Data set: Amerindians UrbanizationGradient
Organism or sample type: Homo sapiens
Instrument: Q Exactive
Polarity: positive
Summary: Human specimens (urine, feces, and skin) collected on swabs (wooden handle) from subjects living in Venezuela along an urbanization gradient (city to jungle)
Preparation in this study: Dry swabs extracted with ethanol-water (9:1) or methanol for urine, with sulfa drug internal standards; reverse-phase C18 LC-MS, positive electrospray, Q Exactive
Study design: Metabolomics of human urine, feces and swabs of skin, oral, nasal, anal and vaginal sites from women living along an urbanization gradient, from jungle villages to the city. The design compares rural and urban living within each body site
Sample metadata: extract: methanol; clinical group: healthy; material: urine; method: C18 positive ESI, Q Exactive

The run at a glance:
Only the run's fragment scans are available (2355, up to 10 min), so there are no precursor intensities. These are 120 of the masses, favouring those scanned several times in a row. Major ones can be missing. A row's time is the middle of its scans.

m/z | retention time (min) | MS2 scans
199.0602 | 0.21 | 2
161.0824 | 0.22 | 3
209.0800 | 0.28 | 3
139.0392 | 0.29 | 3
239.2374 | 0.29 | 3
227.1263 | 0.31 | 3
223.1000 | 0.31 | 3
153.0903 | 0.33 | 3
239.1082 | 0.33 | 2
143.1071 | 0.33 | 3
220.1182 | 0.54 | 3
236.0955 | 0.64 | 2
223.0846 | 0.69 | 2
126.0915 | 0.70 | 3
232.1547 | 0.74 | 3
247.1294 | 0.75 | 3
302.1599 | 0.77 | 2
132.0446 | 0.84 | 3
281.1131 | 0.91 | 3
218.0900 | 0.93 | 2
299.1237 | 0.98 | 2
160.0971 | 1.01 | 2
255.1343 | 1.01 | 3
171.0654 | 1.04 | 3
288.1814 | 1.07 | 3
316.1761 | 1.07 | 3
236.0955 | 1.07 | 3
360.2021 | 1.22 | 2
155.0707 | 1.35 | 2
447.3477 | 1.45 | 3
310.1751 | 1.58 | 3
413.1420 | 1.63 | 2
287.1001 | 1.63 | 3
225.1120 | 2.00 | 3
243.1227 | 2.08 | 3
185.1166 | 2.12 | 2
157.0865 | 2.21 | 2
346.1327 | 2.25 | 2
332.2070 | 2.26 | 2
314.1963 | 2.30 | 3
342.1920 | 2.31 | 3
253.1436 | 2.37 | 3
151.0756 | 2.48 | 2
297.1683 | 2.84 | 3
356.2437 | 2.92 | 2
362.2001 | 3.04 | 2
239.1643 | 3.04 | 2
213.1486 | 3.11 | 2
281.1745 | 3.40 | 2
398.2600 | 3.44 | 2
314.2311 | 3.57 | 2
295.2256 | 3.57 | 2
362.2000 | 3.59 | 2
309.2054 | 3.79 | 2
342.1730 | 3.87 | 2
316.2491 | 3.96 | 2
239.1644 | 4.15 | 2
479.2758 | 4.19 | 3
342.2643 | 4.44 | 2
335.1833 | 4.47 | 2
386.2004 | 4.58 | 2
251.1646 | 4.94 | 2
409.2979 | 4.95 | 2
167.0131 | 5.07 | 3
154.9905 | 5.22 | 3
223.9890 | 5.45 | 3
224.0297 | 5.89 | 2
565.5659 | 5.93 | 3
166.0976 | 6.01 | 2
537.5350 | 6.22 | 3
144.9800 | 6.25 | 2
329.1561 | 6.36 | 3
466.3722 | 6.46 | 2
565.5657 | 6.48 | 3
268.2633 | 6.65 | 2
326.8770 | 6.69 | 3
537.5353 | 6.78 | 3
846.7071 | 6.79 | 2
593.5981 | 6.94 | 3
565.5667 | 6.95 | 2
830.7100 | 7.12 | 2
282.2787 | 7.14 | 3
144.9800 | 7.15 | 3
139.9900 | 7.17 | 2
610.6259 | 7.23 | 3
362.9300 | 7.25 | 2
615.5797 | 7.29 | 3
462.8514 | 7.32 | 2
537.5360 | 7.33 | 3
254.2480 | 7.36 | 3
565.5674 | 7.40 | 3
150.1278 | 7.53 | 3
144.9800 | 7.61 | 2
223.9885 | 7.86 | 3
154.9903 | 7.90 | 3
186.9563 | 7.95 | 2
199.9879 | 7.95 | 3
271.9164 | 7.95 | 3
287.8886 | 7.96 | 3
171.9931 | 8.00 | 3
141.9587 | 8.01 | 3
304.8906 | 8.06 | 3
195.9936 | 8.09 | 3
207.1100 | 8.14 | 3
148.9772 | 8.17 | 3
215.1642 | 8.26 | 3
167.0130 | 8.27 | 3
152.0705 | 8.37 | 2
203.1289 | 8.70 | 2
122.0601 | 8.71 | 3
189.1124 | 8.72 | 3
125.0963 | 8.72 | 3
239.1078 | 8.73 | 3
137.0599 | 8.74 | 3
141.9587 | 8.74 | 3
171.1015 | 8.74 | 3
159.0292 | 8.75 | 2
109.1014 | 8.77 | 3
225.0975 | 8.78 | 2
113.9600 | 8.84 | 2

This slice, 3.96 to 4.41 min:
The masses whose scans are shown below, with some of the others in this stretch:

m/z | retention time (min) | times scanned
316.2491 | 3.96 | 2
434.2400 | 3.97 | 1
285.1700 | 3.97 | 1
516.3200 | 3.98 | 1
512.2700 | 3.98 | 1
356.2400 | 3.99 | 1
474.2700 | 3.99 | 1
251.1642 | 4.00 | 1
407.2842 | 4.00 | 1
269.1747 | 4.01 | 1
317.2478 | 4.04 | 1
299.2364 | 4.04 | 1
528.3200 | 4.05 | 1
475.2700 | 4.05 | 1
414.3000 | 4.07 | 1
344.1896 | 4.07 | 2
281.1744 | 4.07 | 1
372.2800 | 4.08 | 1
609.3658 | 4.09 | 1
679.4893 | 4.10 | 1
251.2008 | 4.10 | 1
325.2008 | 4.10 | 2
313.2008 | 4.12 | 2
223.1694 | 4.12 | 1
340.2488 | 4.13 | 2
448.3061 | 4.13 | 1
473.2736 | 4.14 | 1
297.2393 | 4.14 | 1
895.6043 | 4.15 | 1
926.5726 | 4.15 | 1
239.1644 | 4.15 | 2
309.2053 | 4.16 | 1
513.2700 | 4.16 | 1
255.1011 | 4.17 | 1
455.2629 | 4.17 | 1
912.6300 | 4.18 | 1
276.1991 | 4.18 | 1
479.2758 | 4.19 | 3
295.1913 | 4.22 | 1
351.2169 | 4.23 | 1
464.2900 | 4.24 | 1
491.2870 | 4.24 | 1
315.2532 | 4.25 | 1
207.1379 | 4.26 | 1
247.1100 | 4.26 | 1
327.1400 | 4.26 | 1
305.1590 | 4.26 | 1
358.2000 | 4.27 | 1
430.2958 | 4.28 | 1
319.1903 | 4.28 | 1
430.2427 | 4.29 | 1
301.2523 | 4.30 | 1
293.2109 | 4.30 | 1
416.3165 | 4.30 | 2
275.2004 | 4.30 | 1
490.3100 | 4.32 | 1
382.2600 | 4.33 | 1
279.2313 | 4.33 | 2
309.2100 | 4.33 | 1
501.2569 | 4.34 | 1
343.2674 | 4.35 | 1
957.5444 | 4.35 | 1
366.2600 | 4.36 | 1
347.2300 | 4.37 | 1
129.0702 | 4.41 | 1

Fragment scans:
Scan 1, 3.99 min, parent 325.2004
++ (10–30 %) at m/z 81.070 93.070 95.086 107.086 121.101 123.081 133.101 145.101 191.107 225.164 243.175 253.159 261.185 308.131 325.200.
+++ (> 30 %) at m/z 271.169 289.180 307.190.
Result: Ion formula C18H29O5+; adduct and structure open.
Peak formulas, by exact mass: 325.200 precursor; 307.190 C18H27O4+ (loss of H2O); 289.180 C18H25O3+ (loss of 2 H2O); 271.169 C18H23O2+ (loss of 3 H2O); 261.185 C17H25O2+ (loss of CH2O2 + H2O); 253.159 C18H21O+; 243.175 C17H23O+; 225.164 C17H21+; 191.107 C12H15O2+; 145.101 C11H13+; 133.101 C10H13+; 123.081 C8H11O+; 121.101 C9H13+; 107.086 C8H11+; 95.086 C7H11+; 93.070 C7H9+; 81.070 C6H9+

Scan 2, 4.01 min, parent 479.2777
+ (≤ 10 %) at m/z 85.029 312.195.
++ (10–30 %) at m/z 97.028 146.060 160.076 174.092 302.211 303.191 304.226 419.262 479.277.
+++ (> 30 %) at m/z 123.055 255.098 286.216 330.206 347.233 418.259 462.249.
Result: Ion formula C25H39N2O7+; adduct and structure open.
Peak formulas, by exact mass: 479.277 precursor; 462.249 C25H36NO7+ (loss of NH3); 418.259 C24H36NO5+ (loss of CH3NO2); 347.233 C20H31N2O3+; 330.206 C20H28NO3+; 312.195 C20H26NO2+; 304.226 C19H30NO2+; 303.191 C14H27N2O5+; 302.211 C19H28NO2+; 286.216 C19H28NO+; 255.098 C11H15N2O5+; 174.092 C11H12NO+; 160.076 C10H10NO+; 146.060 C9H8NO+; 123.055 C6H7N2O+; 97.028 C5H5O2+; 85.029 C4H5O2+

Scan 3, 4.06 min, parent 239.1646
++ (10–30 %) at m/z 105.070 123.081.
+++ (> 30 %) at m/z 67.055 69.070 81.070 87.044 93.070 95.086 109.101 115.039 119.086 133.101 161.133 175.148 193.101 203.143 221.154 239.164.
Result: Ion formula C14H23O3+; adduct and structure open.
Peak formulas, by exact mass: 239.164 precursor; 221.154 C14H21O2+ (loss of H2O); 203.143 C14H19O+ (loss of 2 H2O); 175.148 C13H19+ (loss of CH2O2 + H2O); 161.133 C12H17+ (loss of C2H6O3); 133.101 C10H13+; 123.081 C8H11O+; 119.086 C9H11+; 115.039 C5H7O3+; 109.101 C8H13+; 105.070 C8H9+; 95.086 C7H11+; 93.070 C7H9+; 87.044 C4H7O2+; 81.070 C6H9+; 69.070 C5H9+; 67.055 C5H7+

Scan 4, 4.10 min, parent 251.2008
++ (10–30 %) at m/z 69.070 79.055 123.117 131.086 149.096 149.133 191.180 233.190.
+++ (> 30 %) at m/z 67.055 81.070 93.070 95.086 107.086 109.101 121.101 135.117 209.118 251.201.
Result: Ion formula C16H27O2+; adduct and structure open.
Peak formulas, by exact mass: 251.201 precursor; 233.190 C16H25O+ (loss of H2O); 191.180 C14H23+ (loss of C2H4O2); 149.133 C11H17+; 149.096 C10H13O+; 135.117 C10H15+; 131.086 C10H11+; 123.117 C9H15+; 121.101 C9H13+; 109.101 C8H13+; 107.086 C8H11+; 95.086 C7H11+; 93.070 C7H9+; 81.070 C6H9+; 79.055 C6H7+; 69.070 C5H9+; 67.055 C5H7+

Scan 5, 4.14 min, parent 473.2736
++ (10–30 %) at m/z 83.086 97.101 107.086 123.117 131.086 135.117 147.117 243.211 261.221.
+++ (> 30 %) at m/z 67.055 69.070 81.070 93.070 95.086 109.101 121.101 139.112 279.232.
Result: Best ion formula, uncertain: C24H41O9+.
Peak formulas, by exact mass: 279.232 C18H31O2+; 261.221 C18H29O+; 243.211 C18H27+; 147.117 C11H15+; 139.112 C9H15O+; 135.117 C10H15+; 131.086 C10H11+; 123.117 C9H15+; 121.101 C9H13+; 109.101 C8H13+; 107.086 C8H11+; 97.101 C7H13+; 95.086 C7H11+; 93.070 C7H9+; 83.086 C6H11+; 81.070 C6H9+; 69.070 C5H9+; 67.055 C5H7+

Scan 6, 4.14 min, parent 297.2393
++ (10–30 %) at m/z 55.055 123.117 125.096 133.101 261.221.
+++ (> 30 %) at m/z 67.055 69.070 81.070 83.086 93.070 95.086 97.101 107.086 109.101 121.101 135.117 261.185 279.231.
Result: Small ions: 97.101 C7H13+, 95.086 C7H11+, 93.070 C7H9+, 83.086 C6H11+, 81.070 C6H9+, 69.070 C5H9+, 67.055 C5H7+, 55.055 C4H7+. Tentative formulas, best first: C16H34NaO3+ 0.09. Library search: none.

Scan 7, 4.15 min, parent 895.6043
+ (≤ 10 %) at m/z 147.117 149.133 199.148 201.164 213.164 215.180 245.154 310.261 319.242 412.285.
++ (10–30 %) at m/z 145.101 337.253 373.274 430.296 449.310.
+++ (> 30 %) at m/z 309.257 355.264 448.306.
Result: Best ion formula, uncertain: C52H83N2O10+.
Peak formulas, by exact mass: 448.306 C26H42NO5+; 430.296 C26H40NO4+; 412.285 C26H38NO3+; 373.274 C24H37O3+; 355.264 C24H35O2+; 337.253 C24H33O+; 319.242 C24H31+; 309.257 C23H33+; 245.154 C16H21O2+; 215.180 C16H23+; 201.164 C15H21+; 199.148 C15H19+; 149.133 C11H17+; 145.101 C11H13+

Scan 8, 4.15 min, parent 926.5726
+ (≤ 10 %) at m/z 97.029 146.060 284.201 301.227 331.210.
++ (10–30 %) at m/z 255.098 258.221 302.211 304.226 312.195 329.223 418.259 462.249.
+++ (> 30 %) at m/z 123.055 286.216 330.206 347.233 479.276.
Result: Small ions: 97.029 C5H5O2+. No confident formula. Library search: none.

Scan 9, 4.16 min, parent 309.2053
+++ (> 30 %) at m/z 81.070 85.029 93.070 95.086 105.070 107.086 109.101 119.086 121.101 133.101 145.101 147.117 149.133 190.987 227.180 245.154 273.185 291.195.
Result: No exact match. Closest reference: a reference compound, CC1CCC2(CO)C(C(=O)O)=CCCC2C1(C)CCC(CO)CCO ([M+H-H2O]+ 337.2373), shifted by -28.0313 (-C2H4). 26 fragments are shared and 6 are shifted. Ion formula C18H29O4+. The link is tentative.
Peak formulas, by exact mass: 273.185 C18H25O2+ (loss of 2 H2O); 227.180 C17H23+; 149.133 C11H17+; 147.117 C11H15+; 145.101 C11H13+; 133.101 C10H13+; 121.101 C9H13+; 119.086 C9H11+; 109.101 C8H13+; 107.086 C8H11+; 105.070 C8H9+; 95.086 C7H11+; 93.070 C7H9+; 81.070 C6H9+

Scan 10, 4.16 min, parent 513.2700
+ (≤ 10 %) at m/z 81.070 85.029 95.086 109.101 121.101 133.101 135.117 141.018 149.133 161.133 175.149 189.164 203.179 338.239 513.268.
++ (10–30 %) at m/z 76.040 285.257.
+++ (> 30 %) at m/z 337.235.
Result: C24H42NaO10+; most likely C24H42O10 as [M+Na]+. No structure assigned. Another ion of the same compound would help confirm this.
Peak formulas, by exact mass: 513.268 precursor; 337.235 C18H34NaO4+; 285.257 C21H33+; 95.086 C7H11+

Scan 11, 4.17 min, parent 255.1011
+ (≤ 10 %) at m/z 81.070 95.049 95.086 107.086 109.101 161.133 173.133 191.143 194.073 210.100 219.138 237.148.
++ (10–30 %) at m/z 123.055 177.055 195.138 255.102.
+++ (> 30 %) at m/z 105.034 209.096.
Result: C16H14O3, [M+H]+: Ketoprofen or an isomer (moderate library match). CC(C(=O)O)c1cccc(C(=O)c2ccccc2)c1.
Peak formulas, by exact mass: 255.102 precursor; 209.096 C15H13O+ (loss of CH2O2); 177.055 C10H9O3+ (loss of C6H6); 105.034 C7H5O+; 95.049 C6H7O+

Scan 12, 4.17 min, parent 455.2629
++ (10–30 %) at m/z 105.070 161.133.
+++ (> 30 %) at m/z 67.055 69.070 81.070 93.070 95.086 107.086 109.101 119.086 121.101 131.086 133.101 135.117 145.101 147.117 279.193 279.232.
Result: Best ion formula, uncertain: C24H39O8+.
Peak formulas, by exact mass: 279.232 C18H31O2+; 161.133 C12H17+; 147.117 C11H15+; 145.101 C11H13+; 135.117 C10H15+; 133.101 C10H13+; 131.086 C10H11+; 121.101 C9H13+; 119.086 C9H11+; 109.101 C8H13+; 107.086 C8H11+; 105.070 C8H9+; 95.086 C7H11+; 93.070 C7H9+; 81.070 C6H9+; 69.070 C5H9+; 67.055 C5H7+

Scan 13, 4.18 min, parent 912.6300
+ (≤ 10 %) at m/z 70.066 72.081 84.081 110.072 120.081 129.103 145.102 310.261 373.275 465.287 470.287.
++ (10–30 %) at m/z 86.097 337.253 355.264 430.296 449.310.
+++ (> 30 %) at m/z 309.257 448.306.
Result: C52H86N3O10+; most likely C26H41NO5 as [2M+NH4]+. No structure assigned. Another ion of the same compound would help confirm this.
Peak formulas, by exact mass: 465.287 C26H41O7+; 448.306 C26H42NO5+; 430.296 C26H40NO4+; 373.275 C24H37O3+; 355.264 C24H35O2+; 337.253 C24H33O+; 309.257 C23H33+; 145.102 C11H13+; 129.103 C6H13N2O+; 120.081 C8H10N+; 110.072 C5H8N3+; 86.097 C5H12N+; 84.081 C5H10N+; 72.081 C4H10N+; 70.066 C4H8N+

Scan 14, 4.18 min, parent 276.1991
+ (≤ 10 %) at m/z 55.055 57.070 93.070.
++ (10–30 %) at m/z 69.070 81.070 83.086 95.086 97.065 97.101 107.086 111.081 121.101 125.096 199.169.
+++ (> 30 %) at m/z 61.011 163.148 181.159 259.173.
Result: Neutral losses: NH3 to 259.173. Tentative formulas, best first: C14H30NO2S+ 0.89. If right, neutral C14H29NO2S, [M+H]+. Assuming C14H30NO2S+: fragments: 259.173 C14H27O2S+, 199.169 C12H23O2+, 181.159 C12H21O+, 163.148 C12H19+, 125.096 C8H13O+, 121.101 C9H13+, 111.081 C7H11O+, 107.086 C8H11+, 97.101 C7H13+, 97.065 C6H9O+, 95.086 C7H11+, 93.070 C7H9+, 83.086 C6H11+, 81.070 C6H9+, 69.070 C5H9+, 61.011 C2H5S+, 57.070 C4H9+, 55.055 C4H7+. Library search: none.

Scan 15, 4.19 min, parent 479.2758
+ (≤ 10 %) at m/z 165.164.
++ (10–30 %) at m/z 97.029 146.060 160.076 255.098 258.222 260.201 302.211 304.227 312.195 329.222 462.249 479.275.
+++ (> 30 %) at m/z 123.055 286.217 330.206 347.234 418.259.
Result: Ion formula C25H39N2O7+; adduct and structure open.
Peak formulas, by exact mass: 479.275 precursor; 462.249 C25H36NO7+ (loss of NH3); 418.259 C24H36NO5+ (loss of CH3NO2); 347.234 C20H31N2O3+; 330.206 C20H28NO3+; 329.222 C20H29N2O2+; 312.195 C20H26NO2+; 304.227 C19H30NO2+; 302.211 C19H28NO2+; 286.217 C19H28NO+; 260.201 C17H26NO+; 258.222 C18H28N+; 255.098 C11H15N2O5+; 165.164 C12H21+; 160.076 C10H10NO+; 146.060 C9H8NO+; 123.055 C6H7N2O+; 97.029 C5H5O2+

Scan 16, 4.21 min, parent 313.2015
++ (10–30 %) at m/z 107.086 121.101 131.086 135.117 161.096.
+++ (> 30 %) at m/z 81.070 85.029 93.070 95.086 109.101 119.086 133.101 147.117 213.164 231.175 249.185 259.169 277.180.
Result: Best ion formula, uncertain: C17H29O5+.
Peak formulas, by exact mass: 277.180 C17H25O3+ (loss of 2 H2O); 259.169 C17H23O2+ (loss of 3 H2O); 249.185 C16H25O2+ (loss of CH2O2 + H2O); 231.175 C16H23O+; 213.164 C16H21+; 161.096 C11H13O+; 147.117 C11H15+; 135.117 C10H15+; 133.101 C10H13+; 131.086 C10H11+; 121.101 C9H13+; 119.086 C9H11+; 109.101 C8H13+; 107.086 C8H11+; 95.086 C7H11+; 93.070 C7H9+; 85.029 C4H5O2+; 81.070 C6H9+

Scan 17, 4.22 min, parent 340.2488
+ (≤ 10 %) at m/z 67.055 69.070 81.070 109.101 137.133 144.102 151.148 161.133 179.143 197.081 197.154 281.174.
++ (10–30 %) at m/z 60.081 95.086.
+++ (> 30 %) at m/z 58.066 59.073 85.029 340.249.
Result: Lipid: CAR 12:2 (C19H33NO4, [M+H]+). The chain is known only by its carbons and double bonds.
Peak formulas, by exact mass: 340.249 precursor; 281.174 C16H25O4+ (loss of C3H9N); 197.154 C12H21O2+; 179.143 C12H19O+; 151.148 C11H19+; 144.102 C7H14NO2+; 109.101 C8H13+; 95.086 C7H11+; 85.029 C4H5O2+; 81.070 C6H9+; 60.081 C3H10N+; 58.066 C3H8N+

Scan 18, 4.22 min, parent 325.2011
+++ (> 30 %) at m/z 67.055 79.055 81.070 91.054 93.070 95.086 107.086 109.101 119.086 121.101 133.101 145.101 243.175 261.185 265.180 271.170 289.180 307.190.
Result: Ion formula C18H29O5+; adduct and structure open.
Peak formulas, by exact mass: 307.190 C18H27O4+ (loss of H2O); 289.180 C18H25O3+ (loss of 2 H2O); 271.170 C18H23O2+ (loss of 3 H2O); 265.180 C16H25O3+ (loss of C2H4O2); 261.185 C17H25O2+ (loss of CH2O2 + H2O); 243.175 C17H23O+; 145.101 C11H13+; 133.101 C10H13+; 121.101 C9H13+; 119.086 C9H11+; 109.101 C8H13+; 107.086 C8H11+; 95.086 C7H11+; 93.070 C7H9+; 91.054 C7H7+; 81.070 C6H9+; 79.055 C6H7+; 67.055 C5H7+

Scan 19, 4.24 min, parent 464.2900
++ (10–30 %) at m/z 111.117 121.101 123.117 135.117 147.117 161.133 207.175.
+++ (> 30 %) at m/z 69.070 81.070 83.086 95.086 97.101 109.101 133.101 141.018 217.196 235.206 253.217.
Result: Small ions: 161.133 C12H17+, 147.117 C11H15+, 135.117 C10H15+, 133.101 C10H13+, 123.117 C9H15+, 121.101 C9H13+, 111.117 C8H15+, 109.101 C8H13+, 97.101 C7H13+, 95.086 C7H11+, 83.086 C6H11+, 81.070 C6H9+, 69.070 C5H9+. Tentative formulas, best first: C28H38N3O3+ 0.09. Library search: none.

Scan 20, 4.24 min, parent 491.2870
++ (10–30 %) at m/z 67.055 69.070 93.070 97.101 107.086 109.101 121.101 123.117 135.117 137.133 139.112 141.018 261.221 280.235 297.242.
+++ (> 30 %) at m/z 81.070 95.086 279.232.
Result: Comes out with scan 10, and together they fit one molecule, C24H42O10, as [M+Na]+ there and [M+H]+ here. The ion is then C24H43O10+.
Peak formulas, by exact mass: 297.242 C18H33O3+; 279.232 C18H31O2+; 261.221 C18H29O+; 141.018 C6H5O4+; 139.112 C9H15O+; 137.133 C10H17+; 135.117 C10H15+; 123.117 C9H15+; 121.101 C9H13+; 109.101 C8H13+; 107.086 C8H11+; 97.101 C7H13+; 95.086 C7H11+; 93.070 C7H9+; 81.070 C6H9+; 69.070 C5H9+; 67.055 C5H7+
Chance of each structure for C24H42O10 [M+H]+: 0.10 9-Hydroxy-10-O-glucuronoside-12Z-octadecenoate, CCCCCC=CCC(OC1OC(C(=O)O)C(O)C(O)C1O)C(O)CCCCCCCC(=O)O; 0.08 12-Hydroxy-13-O-glucuronoside-octadec-9Z-enoate, CCCCCC(O)C(CC=CCCCCCCCC(=O)O)OC1OC(C(=O)O)C(O)C(O)C1O; 0.08 12-O-Glucuronoside-13-hydroxyoctadec-9Z-enoate, CCCCCC(OC1OC(C(=O)O)C(O)C(O)C1O)C(O)CC=CCCCCCCCC(=O)O; 0.74 not listed

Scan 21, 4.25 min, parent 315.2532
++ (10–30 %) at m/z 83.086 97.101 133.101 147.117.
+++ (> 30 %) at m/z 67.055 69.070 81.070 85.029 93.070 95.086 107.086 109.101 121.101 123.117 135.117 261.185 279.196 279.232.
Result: A weak lead: FA 18:1;O2, C18H34O4, [M+H]+.
Peak formulas, by exact mass: 279.232 C18H31O2+ (loss of 2 H2O); 147.117 C11H15+; 135.117 C10H15+; 133.101 C10H13+; 123.117 C9H15+; 121.101 C9H13+; 109.101 C8H13+; 107.086 C8H11+; 97.101 C7H13+; 95.086 C7H11+; 93.070 C7H9+; 85.029 C4H5O2+; 83.086 C6H11+; 81.070 C6H9+; 69.070 C5H9+; 67.055 C5H7+

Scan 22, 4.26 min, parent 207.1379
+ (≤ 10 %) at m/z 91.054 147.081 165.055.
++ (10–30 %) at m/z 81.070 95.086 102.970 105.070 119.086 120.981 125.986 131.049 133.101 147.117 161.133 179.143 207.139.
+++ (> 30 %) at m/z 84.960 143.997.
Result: Best ion formula, uncertain: C13H19O2+. Some main peaks are unassigned, so the spectrum may be mixed.

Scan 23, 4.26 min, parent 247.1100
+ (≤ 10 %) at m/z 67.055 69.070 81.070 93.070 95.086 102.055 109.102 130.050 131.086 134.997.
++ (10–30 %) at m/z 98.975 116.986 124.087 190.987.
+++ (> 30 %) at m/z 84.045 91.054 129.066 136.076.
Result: Small ions: 130.050 C5H8NO3+, 129.066 C5H9N2O2+, 102.055 C4H8NO2+, 95.086 C7H11+, 91.054 C7H7+, 84.045 C4H6NO+, 81.070 C6H9+, 69.070 C5H9+. Commonly read as 91.054 (benzyl or tropylium), 84.045 (glutamate or glutamine fragment), though other structures fit. No confident formula. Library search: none.

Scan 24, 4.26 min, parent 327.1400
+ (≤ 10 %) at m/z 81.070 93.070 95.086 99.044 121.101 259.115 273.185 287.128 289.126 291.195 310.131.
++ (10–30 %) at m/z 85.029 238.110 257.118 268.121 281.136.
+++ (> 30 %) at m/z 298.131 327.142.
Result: Neutral losses: CH2O2 to 281.136. Small ions: 121.101 C9H13+, 95.086 C7H11+, 93.070 C7H9+, 85.029 C4H5O2+, 81.070 C6H9+. No confident formula. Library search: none.

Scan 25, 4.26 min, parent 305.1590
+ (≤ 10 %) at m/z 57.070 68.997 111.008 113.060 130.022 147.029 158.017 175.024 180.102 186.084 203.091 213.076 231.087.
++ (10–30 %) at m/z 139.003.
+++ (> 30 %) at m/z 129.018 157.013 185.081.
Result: [M+H]+ of C14H24O7; a weak lead is 5-butoxy-3-butoxycarbonyl-3-hydroxy-5-oxopentanoic acid, CCCCOC(=O)CC(O)(CC(=O)O)C(=O)OCCCC or something close to it.
Peak formulas, by exact mass: 185.081 C9H13O4+; 157.013 C6H5O5+; 147.029 C5H7O5+; 129.018 C5H5O4+; 111.008 C5H3O3+; 57.070 C4H9+
Chance of each structure for C14H24O7 [M+H]+: 0.36 5-butoxy-3-butoxycarbonyl-3-hydroxy-5-oxopentanoic acid, CCCCOC(=O)CC(O)(CC(=O)O)C(=O)OCCCC; 0.22 1,3-Dibutyl citrate, CCCCOC(=O)CC(O)(CC(=O)OCCCC)C(=O)O; 0.03 CCCCOC(=O)CC(O)(CC(=O)OCC)C(=O)OCC; 0.39 not listed

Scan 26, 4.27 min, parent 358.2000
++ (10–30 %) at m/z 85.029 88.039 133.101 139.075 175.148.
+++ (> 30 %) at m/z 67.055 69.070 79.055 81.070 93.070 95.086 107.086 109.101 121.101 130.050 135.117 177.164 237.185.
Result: Small ions: 135.117 C10H15+, 133.101 C10H13+, 130.050 C5H8NO3+, 121.101 C9H13+, 109.101 C8H13+, 107.086 C8H11+, 95.086 C7H11+, 93.070 C7H9+, 88.039 C3H6NO2+, 85.029 C4H5O2+, 81.070 C6H9+, 79.055 C6H7+, 69.070 C5H9+, 67.055 C5H7+. Tentative formulas, best first: C21H28NO4+ 0.40. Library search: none.

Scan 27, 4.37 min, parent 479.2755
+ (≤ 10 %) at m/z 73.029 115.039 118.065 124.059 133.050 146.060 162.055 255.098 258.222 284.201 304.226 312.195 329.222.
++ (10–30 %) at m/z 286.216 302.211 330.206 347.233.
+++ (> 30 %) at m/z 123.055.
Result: Best ion formula, uncertain: C25H39N2O7+.
Peak formulas, by exact mass: 347.233 C20H31N2O3+; 330.206 C20H28NO3+; 304.226 C19H30NO2+; 302.211 C19H28NO2+; 286.216 C19H28NO+; 258.222 C18H28N+; 162.055 C9H8NO2+; 146.060 C9H8NO+; 123.055 C6H7N2O+

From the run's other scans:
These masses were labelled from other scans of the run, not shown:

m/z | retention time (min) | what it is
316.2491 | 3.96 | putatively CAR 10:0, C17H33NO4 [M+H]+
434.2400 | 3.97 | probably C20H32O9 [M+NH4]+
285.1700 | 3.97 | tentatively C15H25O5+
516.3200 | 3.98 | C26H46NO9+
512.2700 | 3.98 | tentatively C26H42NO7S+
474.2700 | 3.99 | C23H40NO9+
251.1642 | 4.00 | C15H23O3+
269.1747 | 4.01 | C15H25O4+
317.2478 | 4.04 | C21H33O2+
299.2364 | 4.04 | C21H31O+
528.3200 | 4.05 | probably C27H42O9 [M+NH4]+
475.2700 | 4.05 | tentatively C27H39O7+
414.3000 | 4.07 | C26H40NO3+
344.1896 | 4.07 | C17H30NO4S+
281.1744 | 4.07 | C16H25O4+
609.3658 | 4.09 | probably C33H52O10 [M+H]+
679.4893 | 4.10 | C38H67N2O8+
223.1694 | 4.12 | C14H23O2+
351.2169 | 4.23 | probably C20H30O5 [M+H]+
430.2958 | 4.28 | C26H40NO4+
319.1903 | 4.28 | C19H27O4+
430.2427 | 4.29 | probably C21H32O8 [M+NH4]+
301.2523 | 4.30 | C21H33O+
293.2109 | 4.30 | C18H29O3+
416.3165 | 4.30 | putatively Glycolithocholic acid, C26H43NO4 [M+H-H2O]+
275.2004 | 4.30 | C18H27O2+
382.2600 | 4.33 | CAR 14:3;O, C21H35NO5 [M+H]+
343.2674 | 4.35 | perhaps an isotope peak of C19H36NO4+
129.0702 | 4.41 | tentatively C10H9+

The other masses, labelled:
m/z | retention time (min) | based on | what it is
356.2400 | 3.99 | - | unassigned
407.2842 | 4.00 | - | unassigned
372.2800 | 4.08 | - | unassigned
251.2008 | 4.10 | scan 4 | C16H27O2+
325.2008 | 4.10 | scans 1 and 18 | C18H29O5+
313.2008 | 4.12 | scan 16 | tentatively C17H29O5+
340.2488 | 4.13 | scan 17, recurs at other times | CAR 12:2, C19H33NO4 [M+H]+ (perhaps background, or a peak's tail)
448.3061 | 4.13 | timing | probably [M+H]+ of the molecule that gives 912.6300 (C26H41NO5)
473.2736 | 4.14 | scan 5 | tentatively C24H41O9+
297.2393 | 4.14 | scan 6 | unassigned
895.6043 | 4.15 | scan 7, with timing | probably [2M+H]+ of the molecule that gives 912.6300 (C26H41NO5)
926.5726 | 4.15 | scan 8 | unassigned
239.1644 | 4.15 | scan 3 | C14H23O3+
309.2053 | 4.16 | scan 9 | C18H29O4+
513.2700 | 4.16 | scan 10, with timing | probably [M+Na]+ of the molecule that gives 491.2870 (C24H42O10)
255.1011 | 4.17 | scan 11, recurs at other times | tentatively Ketoprofen or an isomer, C16H14O3 [M+H]+ (perhaps background, or a peak's tail)
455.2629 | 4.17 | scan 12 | tentatively C24H39O8+
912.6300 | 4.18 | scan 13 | probably C26H41NO5 [2M+NH4]+
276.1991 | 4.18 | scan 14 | unassigned
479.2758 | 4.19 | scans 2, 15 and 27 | C25H39N2O7+
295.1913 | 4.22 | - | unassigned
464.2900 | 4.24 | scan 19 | unassigned
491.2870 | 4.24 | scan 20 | probably C24H42O10 [M+H]+
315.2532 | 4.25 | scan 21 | tentatively FA 18:1;O2, C18H34O4 [M+H]+
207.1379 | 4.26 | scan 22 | tentatively C13H19O2+ (the spectrum may be mixed)
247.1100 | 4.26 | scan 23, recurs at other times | unassigned (perhaps background, or a peak's tail)
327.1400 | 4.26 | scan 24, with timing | probably [M+Na]+ of the molecule that gives 305.1590 (C14H24O7)
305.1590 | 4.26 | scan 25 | tentatively 5-butoxy-3-butoxycarbonyl-3-hydroxy-5-oxopentanoic acid or an isomer, C14H24O7 [M+H]+
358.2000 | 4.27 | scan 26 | unassigned
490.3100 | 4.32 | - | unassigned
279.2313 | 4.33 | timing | probably [M+H-2H2O]+ of the molecule that gives 315.2532 (tentatively FA 18:1;O2)
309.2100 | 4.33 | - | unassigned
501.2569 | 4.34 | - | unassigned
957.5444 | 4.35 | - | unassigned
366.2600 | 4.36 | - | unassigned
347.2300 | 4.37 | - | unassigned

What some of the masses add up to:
- At 4.18 min, 3 masses probably come from one molecule, C26H41NO5: 912.6300 [2M+NH4]+, 448.3061 [M+H]+ and 895.6043 [2M+H]+.
- At 4.24 min, 2 masses probably come from one molecule, C24H42O10: 491.2870 [M+H]+ and 513.2700 [M+Na]+.
- At 4.25 min, 2 masses probably come from one molecule, tentatively FA 18:1;O2 (C18H34O4): 315.2532 [M+H]+ and 279.2313 [M+H-2H2O]+.
- At 4.26 min, 2 masses probably come from one molecule, tentatively 5-butoxy-3-butoxycarbonyl-3-hydroxy-5-oxopentanoic acid or an isomer (C14H24O7): 305.1590 [M+H]+ and 327.1400 [M+Na]+.